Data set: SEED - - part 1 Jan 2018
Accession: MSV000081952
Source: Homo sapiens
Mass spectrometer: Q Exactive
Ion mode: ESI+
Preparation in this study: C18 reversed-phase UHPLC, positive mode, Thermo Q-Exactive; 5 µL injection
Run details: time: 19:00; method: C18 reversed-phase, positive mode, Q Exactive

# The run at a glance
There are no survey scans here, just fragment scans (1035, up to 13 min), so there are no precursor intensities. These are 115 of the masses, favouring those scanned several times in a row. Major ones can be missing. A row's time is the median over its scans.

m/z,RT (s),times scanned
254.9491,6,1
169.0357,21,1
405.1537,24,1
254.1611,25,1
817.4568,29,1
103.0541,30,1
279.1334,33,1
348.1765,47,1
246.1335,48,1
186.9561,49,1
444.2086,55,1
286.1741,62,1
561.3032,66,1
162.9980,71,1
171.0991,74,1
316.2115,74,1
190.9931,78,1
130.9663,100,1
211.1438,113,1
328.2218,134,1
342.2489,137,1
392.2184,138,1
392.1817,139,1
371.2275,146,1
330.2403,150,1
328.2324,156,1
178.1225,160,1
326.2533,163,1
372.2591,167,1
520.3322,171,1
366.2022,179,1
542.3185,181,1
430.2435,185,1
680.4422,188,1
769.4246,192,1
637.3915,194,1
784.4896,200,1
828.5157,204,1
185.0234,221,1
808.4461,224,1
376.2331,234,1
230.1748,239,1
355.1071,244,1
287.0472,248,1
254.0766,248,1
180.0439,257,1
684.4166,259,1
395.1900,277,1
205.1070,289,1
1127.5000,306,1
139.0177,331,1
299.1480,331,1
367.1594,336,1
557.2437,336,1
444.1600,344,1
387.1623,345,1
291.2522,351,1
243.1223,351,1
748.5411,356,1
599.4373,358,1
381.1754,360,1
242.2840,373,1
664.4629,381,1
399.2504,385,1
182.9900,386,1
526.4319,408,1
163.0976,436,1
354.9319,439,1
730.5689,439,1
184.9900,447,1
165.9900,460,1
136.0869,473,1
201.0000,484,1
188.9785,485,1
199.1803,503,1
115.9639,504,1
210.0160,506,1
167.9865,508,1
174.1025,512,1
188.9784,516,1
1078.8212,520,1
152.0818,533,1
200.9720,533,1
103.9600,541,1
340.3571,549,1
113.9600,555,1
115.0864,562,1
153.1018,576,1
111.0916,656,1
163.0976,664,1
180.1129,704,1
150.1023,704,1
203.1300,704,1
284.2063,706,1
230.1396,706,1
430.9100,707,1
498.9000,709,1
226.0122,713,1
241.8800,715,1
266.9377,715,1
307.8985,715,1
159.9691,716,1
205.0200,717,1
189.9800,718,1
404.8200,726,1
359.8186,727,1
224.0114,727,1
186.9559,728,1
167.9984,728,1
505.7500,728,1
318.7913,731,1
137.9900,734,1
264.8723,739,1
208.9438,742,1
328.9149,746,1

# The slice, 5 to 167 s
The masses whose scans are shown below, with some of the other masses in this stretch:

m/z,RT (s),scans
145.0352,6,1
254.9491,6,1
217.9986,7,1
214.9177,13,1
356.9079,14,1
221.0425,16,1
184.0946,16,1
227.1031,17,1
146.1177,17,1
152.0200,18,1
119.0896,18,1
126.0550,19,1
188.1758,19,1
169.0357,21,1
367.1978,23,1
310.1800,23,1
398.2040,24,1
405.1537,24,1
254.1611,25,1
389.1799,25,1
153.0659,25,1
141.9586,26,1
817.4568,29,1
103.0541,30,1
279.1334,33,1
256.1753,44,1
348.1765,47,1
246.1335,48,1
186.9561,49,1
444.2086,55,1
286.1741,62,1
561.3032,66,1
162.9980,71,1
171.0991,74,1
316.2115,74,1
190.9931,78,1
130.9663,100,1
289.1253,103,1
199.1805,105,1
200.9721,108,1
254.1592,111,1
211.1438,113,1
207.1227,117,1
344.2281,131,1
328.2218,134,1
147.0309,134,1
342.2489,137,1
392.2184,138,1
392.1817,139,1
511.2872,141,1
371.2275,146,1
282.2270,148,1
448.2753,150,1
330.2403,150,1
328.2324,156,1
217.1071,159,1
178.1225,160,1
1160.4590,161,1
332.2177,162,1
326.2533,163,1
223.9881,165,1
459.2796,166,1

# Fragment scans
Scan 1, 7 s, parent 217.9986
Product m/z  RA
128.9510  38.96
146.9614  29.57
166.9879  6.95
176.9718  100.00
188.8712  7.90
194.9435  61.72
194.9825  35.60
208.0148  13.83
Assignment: Likely inorganic or metal-containing ion. Confidence 0.80.

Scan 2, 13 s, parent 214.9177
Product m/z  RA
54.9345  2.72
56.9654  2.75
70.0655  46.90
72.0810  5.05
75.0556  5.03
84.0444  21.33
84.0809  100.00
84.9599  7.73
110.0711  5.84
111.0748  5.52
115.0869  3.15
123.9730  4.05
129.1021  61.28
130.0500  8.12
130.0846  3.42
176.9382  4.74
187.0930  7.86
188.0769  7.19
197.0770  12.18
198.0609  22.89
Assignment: No confident match or formula.

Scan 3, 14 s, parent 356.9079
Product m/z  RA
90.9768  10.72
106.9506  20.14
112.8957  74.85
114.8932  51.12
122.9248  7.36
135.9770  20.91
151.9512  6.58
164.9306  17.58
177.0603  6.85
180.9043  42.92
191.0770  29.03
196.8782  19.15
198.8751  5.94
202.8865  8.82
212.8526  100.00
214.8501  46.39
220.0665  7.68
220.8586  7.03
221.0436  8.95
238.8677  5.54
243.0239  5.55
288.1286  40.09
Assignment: Likely inorganic or metal-containing ion. Confidence 0.80.

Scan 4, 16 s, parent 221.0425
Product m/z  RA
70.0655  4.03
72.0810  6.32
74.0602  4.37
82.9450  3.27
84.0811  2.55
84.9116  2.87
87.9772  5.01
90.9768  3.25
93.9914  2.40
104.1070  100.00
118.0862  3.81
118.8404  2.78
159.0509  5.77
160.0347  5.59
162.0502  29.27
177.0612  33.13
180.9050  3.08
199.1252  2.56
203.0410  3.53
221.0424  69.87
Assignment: Low-mass fragments fit 72.0810 C4H10N+.

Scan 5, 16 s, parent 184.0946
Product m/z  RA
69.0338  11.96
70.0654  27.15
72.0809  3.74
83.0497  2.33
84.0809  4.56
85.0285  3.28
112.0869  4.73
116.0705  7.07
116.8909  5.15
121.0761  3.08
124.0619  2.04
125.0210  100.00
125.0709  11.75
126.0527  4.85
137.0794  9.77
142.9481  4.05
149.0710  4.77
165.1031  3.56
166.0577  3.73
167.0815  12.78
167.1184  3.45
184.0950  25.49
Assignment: Tentatively Carnitine, C[N+](C)(C)CC(O)CC(=O)O (C7H15NO3, [M+Na]+). Confidence 0.63.
Peaks: 69.0338 C4H5O+; 70.0654 C4H8N+; 84.0809 C5H10N+; 116.0705 C5H10NO2+; 125.0210 C4H6NaO3+; 126.0527 C4H9NNaO2+; 184.0950 precursor
Structure candidates, most likely first: Carnitine, C[N+](C)(C)CC(O)CC(=O)O as [M+Na]+ (0.63); C[N+](C)(C)C(CO)CC(=O)[O-] as [M+Na]+ (in silico) (0.03); something else (0.34)

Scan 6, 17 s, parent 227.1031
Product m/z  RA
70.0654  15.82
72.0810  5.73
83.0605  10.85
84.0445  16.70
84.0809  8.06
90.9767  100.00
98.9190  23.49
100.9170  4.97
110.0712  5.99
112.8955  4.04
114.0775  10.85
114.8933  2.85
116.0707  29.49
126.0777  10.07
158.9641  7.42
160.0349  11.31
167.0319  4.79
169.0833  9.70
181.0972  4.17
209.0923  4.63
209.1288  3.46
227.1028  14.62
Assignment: Best ion formula, uncertain: C10H15N2O4+. This scan alone may not settle the call. Some main peaks are unassigned, so the spectrum may be mixed.

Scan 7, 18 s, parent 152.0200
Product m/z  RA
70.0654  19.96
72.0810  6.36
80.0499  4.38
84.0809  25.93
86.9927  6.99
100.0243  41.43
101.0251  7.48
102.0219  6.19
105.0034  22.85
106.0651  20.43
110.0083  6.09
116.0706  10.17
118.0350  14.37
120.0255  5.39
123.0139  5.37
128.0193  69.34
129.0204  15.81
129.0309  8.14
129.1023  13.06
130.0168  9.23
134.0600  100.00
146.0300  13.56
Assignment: Unassigned.

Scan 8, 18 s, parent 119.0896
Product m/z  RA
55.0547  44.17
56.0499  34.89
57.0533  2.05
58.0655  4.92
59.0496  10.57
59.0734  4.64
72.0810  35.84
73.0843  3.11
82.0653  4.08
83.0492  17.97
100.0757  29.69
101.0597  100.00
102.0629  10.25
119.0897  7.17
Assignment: Not annotated.

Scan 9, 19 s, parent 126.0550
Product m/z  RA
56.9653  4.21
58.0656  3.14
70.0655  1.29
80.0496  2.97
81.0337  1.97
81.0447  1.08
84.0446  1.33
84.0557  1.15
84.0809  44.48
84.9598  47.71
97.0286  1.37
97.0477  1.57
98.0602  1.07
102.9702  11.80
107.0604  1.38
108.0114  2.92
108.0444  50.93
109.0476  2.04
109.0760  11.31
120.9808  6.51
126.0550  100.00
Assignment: Likely formula C6H7NO2 ([M+H]+, ion C6H8NO2+).

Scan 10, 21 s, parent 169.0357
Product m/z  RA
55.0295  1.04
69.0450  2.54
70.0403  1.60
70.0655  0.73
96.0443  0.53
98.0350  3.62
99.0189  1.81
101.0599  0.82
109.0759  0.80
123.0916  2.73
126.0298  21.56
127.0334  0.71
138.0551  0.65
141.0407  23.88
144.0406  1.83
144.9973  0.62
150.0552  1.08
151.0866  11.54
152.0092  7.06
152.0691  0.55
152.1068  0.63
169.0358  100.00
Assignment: Likely Uric acid, O=c1[nH]c(=O)c2[nH]c(O)nc2[nH]1 (C5H4N4O3, [M+H]+). Confidence 0.86. Class: Imidazopyrimidines.
Peaks: 55.0295 C2H3N2+; 69.0450 C3H5N2+; 98.0350 C3H4N3O+; 99.0189 C3H3N2O2+; 126.0298 C4H4N3O2+; 141.0407 C4H5N4O2+; 169.0358 precursor
Structure candidates for C5H4N4O3 [M+H]+, most likely first: Uric acid, O=c1[nH]c(=O)c2[nH]c(O)nc2[nH]1 (0.86); 2,4-dihydro-1H-pyrazolo[4,3-d]pyrimidine-3,5,7-trione, O=c1[nH]c(=O)c2[nH][nH]c(=O)c2[nH]1 (0.04); something else (0.10)

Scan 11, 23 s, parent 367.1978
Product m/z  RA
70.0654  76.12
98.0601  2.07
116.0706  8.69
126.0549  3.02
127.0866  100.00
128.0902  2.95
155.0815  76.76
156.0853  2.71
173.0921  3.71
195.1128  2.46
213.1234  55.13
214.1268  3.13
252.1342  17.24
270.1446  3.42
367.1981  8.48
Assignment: Tentatively NCC(=O)N1CCCC1C(=O)N1CCCC1C(=O)N1CCCC1C(=O)O or a related isomer (C17H26N4O5, [M+H]+). Confidence 0.65. Class: Polypeptides.
Peaks: 70.0654 C4H8N+; 116.0706 C5H10NO2+; 127.0866 C6H11N2O+; 155.0815 C7H11N2O2+; 213.1234 C10H17N2O3+; 252.1342 C12H18N3O3+; 367.1981 precursor

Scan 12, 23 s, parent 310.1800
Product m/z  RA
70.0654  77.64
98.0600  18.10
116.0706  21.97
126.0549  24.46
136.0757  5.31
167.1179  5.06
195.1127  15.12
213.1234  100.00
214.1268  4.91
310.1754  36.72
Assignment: Low-mass fragments fit 136.0757 C8H10NO+, 126.0549 C6H8NO2+, 116.0706 C5H10NO2+, 98.0600 C5H8NO+, 70.0654 C4H8N+. Possible markers: 70.0654 (proline immonium).

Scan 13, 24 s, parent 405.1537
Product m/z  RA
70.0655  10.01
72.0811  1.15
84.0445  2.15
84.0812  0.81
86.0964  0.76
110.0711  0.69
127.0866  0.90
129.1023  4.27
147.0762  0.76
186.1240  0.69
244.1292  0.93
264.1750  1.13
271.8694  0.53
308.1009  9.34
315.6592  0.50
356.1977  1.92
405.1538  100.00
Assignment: Appears at about the same time as scan 11, and the two masses fit one molecule, C17H26N4O5, as [M+H]+ there and [M+K]+ here. The ion is then C17H26KN4O5+.
Peaks: 70.0655 C4H8N+; 72.0811 C4H10N+; 84.0445 C4H6NO+; 84.0812 C5H10N+; 86.0964 C5H12N+; 110.0711 C5H8N3+; 127.0866 C6H11N2O+; 129.1023 C6H13N2O+; 147.0762 C5H11N2O3+; 186.1240 C8H16N3O2+; 244.1292 C10H18N3O4+; 308.1009 C12H19KN3O4+; 405.1538 precursor

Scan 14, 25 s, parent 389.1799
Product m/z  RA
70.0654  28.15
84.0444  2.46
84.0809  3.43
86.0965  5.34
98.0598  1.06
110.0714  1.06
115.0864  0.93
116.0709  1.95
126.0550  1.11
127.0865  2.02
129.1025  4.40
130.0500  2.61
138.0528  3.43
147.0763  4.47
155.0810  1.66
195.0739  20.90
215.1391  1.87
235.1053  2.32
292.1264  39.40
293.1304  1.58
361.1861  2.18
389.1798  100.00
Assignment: Comes out with scan 11, and the two masses fit one molecule, C17H26N4O5, as [M+H]+ there and [M+Na]+ here. Tentatively NCC(=O)N1CCCC1C(=O)N1CCCC1C(=O)N1CCCC1C(=O)O or a related isomer (C17H26N4O5, [M+Na]+). Confidence 0.52.
Peaks: 70.0654 C4H8N+; 84.0444 C4H6NO+; 84.0809 C5H10N+; 86.0965 C5H12N+; 116.0709 C5H10NO2+; 127.0865 C6H11N2O+; 129.1025 C6H13N2O+; 130.0500 C5H8NO3+; 138.0528 C5H9NNaO2+; 147.0763 C5H11N2O3+; 155.0810 C7H11N2O2+; 195.0739 C7H12N2NaO3+; 215.1391 C10H19N2O3+; 235.1053 C10H16N2NaO3+; 292.1264 C12H19N3NaO4+; 361.1861 C16H26N4NaO4+; 389.1798 precursor

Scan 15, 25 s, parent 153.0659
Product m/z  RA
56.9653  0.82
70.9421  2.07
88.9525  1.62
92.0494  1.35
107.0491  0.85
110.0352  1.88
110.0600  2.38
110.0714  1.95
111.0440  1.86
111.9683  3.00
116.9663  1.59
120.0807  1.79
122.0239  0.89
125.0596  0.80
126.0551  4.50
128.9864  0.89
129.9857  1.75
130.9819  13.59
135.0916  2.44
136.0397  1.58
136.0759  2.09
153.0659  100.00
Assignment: Likely formula C7H8N2O2 ([M+H]+, ion C7H9N2O2+).

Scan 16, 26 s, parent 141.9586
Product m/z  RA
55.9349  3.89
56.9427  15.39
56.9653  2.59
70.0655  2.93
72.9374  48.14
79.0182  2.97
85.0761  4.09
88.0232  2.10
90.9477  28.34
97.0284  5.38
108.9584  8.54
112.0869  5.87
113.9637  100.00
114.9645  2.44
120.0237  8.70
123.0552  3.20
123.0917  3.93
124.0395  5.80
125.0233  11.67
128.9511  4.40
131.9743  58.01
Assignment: Likely inorganic or metal-containing ion. Confidence 0.80.

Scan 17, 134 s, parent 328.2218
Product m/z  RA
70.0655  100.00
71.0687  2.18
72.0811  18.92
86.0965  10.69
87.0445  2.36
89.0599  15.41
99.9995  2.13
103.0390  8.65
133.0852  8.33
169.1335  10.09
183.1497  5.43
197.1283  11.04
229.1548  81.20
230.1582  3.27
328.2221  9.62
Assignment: Tentatively Diprotin B, CC(C)CC(NC(=O)C1CCCN1C(=O)C(N)C(C)C)C(=O)O or a related isomer (C16H29N3O4, [M+H]+). Confidence 0.52.
Peaks: 70.0655 C4H8N+; 72.0811 C4H10N+; 86.0965 C5H12N+; 103.0390 C4H7O3+; 169.1335 C9H17N2O+; 183.1497 C10H19N2O+; 197.1283 C10H17N2O2+; 229.1548 C11H21N2O3+; 328.2221 precursor
Structure candidates for C16H29N3O4 [M+H]+, most likely first: Diprotin B, CC(C)CC(NC(=O)C1CCCN1C(=O)C(N)C(C)C)C(=O)O (0.30); CCC(C)C(NC(=O)C1CCCN1C(=O)C(N)C(C)C)C(=O)O (0.11); something else (0.59)

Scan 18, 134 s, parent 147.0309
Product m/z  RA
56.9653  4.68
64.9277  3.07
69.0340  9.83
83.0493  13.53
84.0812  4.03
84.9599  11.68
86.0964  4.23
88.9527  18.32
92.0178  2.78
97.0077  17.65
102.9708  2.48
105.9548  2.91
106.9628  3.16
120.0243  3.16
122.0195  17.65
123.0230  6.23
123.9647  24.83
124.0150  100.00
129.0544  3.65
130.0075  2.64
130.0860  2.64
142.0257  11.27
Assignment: Low-mass fragments fit 83.0493 C5H7O+, 69.0340 C4H5O+.

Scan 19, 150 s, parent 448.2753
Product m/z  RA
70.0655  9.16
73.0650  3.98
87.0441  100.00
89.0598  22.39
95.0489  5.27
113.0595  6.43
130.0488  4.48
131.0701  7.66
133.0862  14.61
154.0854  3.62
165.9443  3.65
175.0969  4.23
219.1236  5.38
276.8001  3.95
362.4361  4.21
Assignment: Best ion formula, uncertain: C18H42NO11+. Confidence 0.66.
Peaks: 87.0441 C4H7O2+; 89.0598 C4H9O2+; 95.0489 C6H7O+; 113.0595 C6H9O2+; 131.0701 C6H11O3+; 133.0862 C6H13O3+; 175.0969 C8H15O4+; 219.1236 C10H19O5+

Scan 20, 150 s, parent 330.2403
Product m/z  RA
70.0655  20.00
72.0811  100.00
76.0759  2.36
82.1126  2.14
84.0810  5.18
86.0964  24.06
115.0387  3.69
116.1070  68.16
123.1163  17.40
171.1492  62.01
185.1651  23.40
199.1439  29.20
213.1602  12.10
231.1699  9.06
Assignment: Best ion formula, uncertain: C16H32N3O4+. This scan alone may not settle the call. Confidence 0.59.
Peaks: 70.0655 C4H8N+; 72.0811 C4H10N+; 84.0810 C5H10N+; 86.0964 C5H12N+; 116.1070 C6H14NO+; 123.1163 C9H15+; 171.1492 C9H19N2O+; 185.1651 C10H21N2O+; 199.1439 C10H19N2O2+; 213.1602 C11H21N2O2+; 231.1699 C11H23N2O3+
Structure candidates for C16H31N3O4 [M+H]+, most likely first: Val-Val-Leu, CC(C)CC(NC(=O)C(NC(=O)C(N)C(C)C)C(C)C)C(=O)O (0.16); Val-Val-Ile, CCC(C)C(NC(=O)C(NC(=O)C(N)C(C)C)C(C)C)C(=O)O (0.10); something else (0.74)

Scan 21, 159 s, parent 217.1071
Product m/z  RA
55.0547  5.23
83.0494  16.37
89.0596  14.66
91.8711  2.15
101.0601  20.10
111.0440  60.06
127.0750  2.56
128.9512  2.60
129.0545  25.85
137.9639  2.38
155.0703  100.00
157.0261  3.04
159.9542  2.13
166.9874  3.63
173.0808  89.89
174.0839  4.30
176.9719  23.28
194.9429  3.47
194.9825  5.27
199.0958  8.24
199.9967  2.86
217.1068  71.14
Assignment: Tentatively Lactone G (AA-DEG), O=C1CCCCC(=O)OCCOCCO1 (C10H16O5, [M+H]+). Confidence 0.61.
Peaks: 55.0547 C4H7+; 83.0494 C5H7O+; 89.0596 C4H9O2+; 101.0601 C5H9O2+; 111.0440 C6H7O2+; 129.0545 C6H9O3+; 155.0703 C8H11O3+; 173.0808 C8H13O4+; 199.0958 C10H15O4+; 217.1068 precursor
Structure candidates for C10H16O5 [M+H]+, most likely first: Lactone G (AA-DEG), O=C1CCCCC(=O)OCCOCCO1 (0.61); something else (0.39)

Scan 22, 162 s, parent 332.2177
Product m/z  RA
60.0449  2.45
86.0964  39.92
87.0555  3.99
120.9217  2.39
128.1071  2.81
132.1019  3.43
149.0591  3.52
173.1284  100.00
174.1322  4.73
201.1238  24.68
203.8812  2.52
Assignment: Likely formula C15H29N3O5 ([M+H]+, ion C15H30N3O5+). Confidence 0.99. Class: Carboxylic acids and derivatives.
Peaks: 86.0964 C5H12N+; 173.1284 C8H17N2O2+; 201.1238 C9H17N2O3+
Structure candidates for C15H29N3O5 [M+H]+, most likely first: Ser-Ile-Ile, CCC(C)C(NC(=O)C(NC(=O)C(N)CO)C(C)CC)C(=O)O (0.16); Ser-Ile-Leu, CCC(C)C(NC(=O)C(N)CO)C(=O)NC(CC(C)C)C(=O)O (0.10); Ser-Leu-Leu, CC(C)CC(NC(=O)C(CC(C)C)NC(=O)C(N)CO)C(=O)O (0.04); Ser-Leu-Ile, CCC(C)C(NC(=O)C(CC(C)C)NC(=O)C(N)CO)C(=O)O (0.04); something else (0.66)

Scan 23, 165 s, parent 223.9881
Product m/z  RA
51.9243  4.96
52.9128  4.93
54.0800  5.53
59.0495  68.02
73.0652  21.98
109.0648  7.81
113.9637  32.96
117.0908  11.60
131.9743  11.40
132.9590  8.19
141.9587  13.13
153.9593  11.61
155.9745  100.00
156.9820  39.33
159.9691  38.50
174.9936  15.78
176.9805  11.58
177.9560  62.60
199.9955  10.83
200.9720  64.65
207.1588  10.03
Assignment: Likely inorganic or metal-containing ion. Confidence 0.80.

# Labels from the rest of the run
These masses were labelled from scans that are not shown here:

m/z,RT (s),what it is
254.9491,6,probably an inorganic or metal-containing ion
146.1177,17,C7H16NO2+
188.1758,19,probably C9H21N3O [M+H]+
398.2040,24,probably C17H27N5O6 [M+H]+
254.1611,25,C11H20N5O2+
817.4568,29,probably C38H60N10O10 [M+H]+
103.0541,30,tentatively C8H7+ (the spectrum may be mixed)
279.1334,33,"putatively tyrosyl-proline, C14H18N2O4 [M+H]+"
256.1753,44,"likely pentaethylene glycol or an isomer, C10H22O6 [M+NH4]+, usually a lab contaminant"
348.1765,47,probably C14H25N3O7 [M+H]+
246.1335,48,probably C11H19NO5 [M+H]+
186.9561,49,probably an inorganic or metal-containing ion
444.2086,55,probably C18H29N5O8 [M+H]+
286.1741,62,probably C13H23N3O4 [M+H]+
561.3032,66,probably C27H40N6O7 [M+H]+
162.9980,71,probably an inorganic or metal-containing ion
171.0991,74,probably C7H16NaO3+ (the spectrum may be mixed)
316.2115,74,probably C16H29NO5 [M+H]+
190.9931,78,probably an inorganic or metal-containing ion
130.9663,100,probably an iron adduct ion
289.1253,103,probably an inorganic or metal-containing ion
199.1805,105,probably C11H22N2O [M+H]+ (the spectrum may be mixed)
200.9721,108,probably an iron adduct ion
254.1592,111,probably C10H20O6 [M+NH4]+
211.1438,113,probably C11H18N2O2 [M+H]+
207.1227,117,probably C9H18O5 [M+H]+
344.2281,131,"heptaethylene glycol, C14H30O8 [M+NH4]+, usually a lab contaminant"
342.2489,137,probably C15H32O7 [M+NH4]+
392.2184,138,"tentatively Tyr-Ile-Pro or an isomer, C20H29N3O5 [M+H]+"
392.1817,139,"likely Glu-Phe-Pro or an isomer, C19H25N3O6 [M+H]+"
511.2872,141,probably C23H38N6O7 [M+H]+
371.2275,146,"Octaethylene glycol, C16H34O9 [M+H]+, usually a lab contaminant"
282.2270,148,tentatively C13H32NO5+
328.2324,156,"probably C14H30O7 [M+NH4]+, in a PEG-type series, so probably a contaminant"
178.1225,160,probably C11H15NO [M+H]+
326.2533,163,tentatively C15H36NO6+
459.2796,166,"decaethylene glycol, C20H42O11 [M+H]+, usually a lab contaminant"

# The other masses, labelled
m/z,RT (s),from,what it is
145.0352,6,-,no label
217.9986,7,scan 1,probably an inorganic or metal-containing ion
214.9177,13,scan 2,no label
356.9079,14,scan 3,probably an inorganic or metal-containing ion
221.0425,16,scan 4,no label
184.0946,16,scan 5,"tentatively Carnitine, C7H15NO3 [M+Na]+"
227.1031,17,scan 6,tentatively C10H15N2O4+ (the spectrum may be mixed)
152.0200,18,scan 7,no label
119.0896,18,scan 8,no label
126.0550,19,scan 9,probably C6H7NO2 [M+H]+
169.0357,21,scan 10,"likely Uric acid, C5H4N4O3 [M+H]+"
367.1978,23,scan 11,"tentatively NCC(=O)N1CCCC1C(=O)N1CCCC1C(=O)N1CCCC1C(=O)O or an isomer, C17H26N4O5 [M+H]+"
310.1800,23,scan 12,no label
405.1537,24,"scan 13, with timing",probably [M+K]+ of the molecule that gives 367.1978 (tentatively NCC(=O)N1CCCC1C(=O)N1CCCC1C(=O)N1CCCC1C(=O)O or an isomer)
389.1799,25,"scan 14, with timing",probably [M+Na]+ of the molecule that gives 367.1978 (tentatively NCC(=O)N1CCCC1C(=O)N1CCCC1C(=O)N1CCCC1C(=O)O or an isomer)
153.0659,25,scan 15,probably C7H8N2O2 [M+H]+
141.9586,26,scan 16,probably an inorganic or metal-containing ion
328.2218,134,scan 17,"tentatively Diprotin B or an isomer, C16H29N3O4 [M+H]+"
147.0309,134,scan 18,no label
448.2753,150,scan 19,tentatively C18H42NO11+
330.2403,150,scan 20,tentatively C16H32N3O4+
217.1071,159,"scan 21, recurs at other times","tentatively Lactone G (AA-DEG), C10H16O5 [M+H]+, usually a lab contaminant (perhaps background, or a peak's tail)"
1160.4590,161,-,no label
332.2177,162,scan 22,probably C15H29N3O5 [M+H]+
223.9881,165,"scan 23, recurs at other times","probably an inorganic or metal-containing ion (perhaps background, or a peak's tail)"

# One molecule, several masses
- At 23 s, 3 masses probably come from one molecule, tentatively NCC(=O)N1CCCC1C(=O)N1CCCC1C(=O)N1CCCC1C(=O)O or an isomer (C17H26N4O5): 367.1978 [M+H]+, 389.1799 [M+Na]+ and 405.1537 [M+K]+.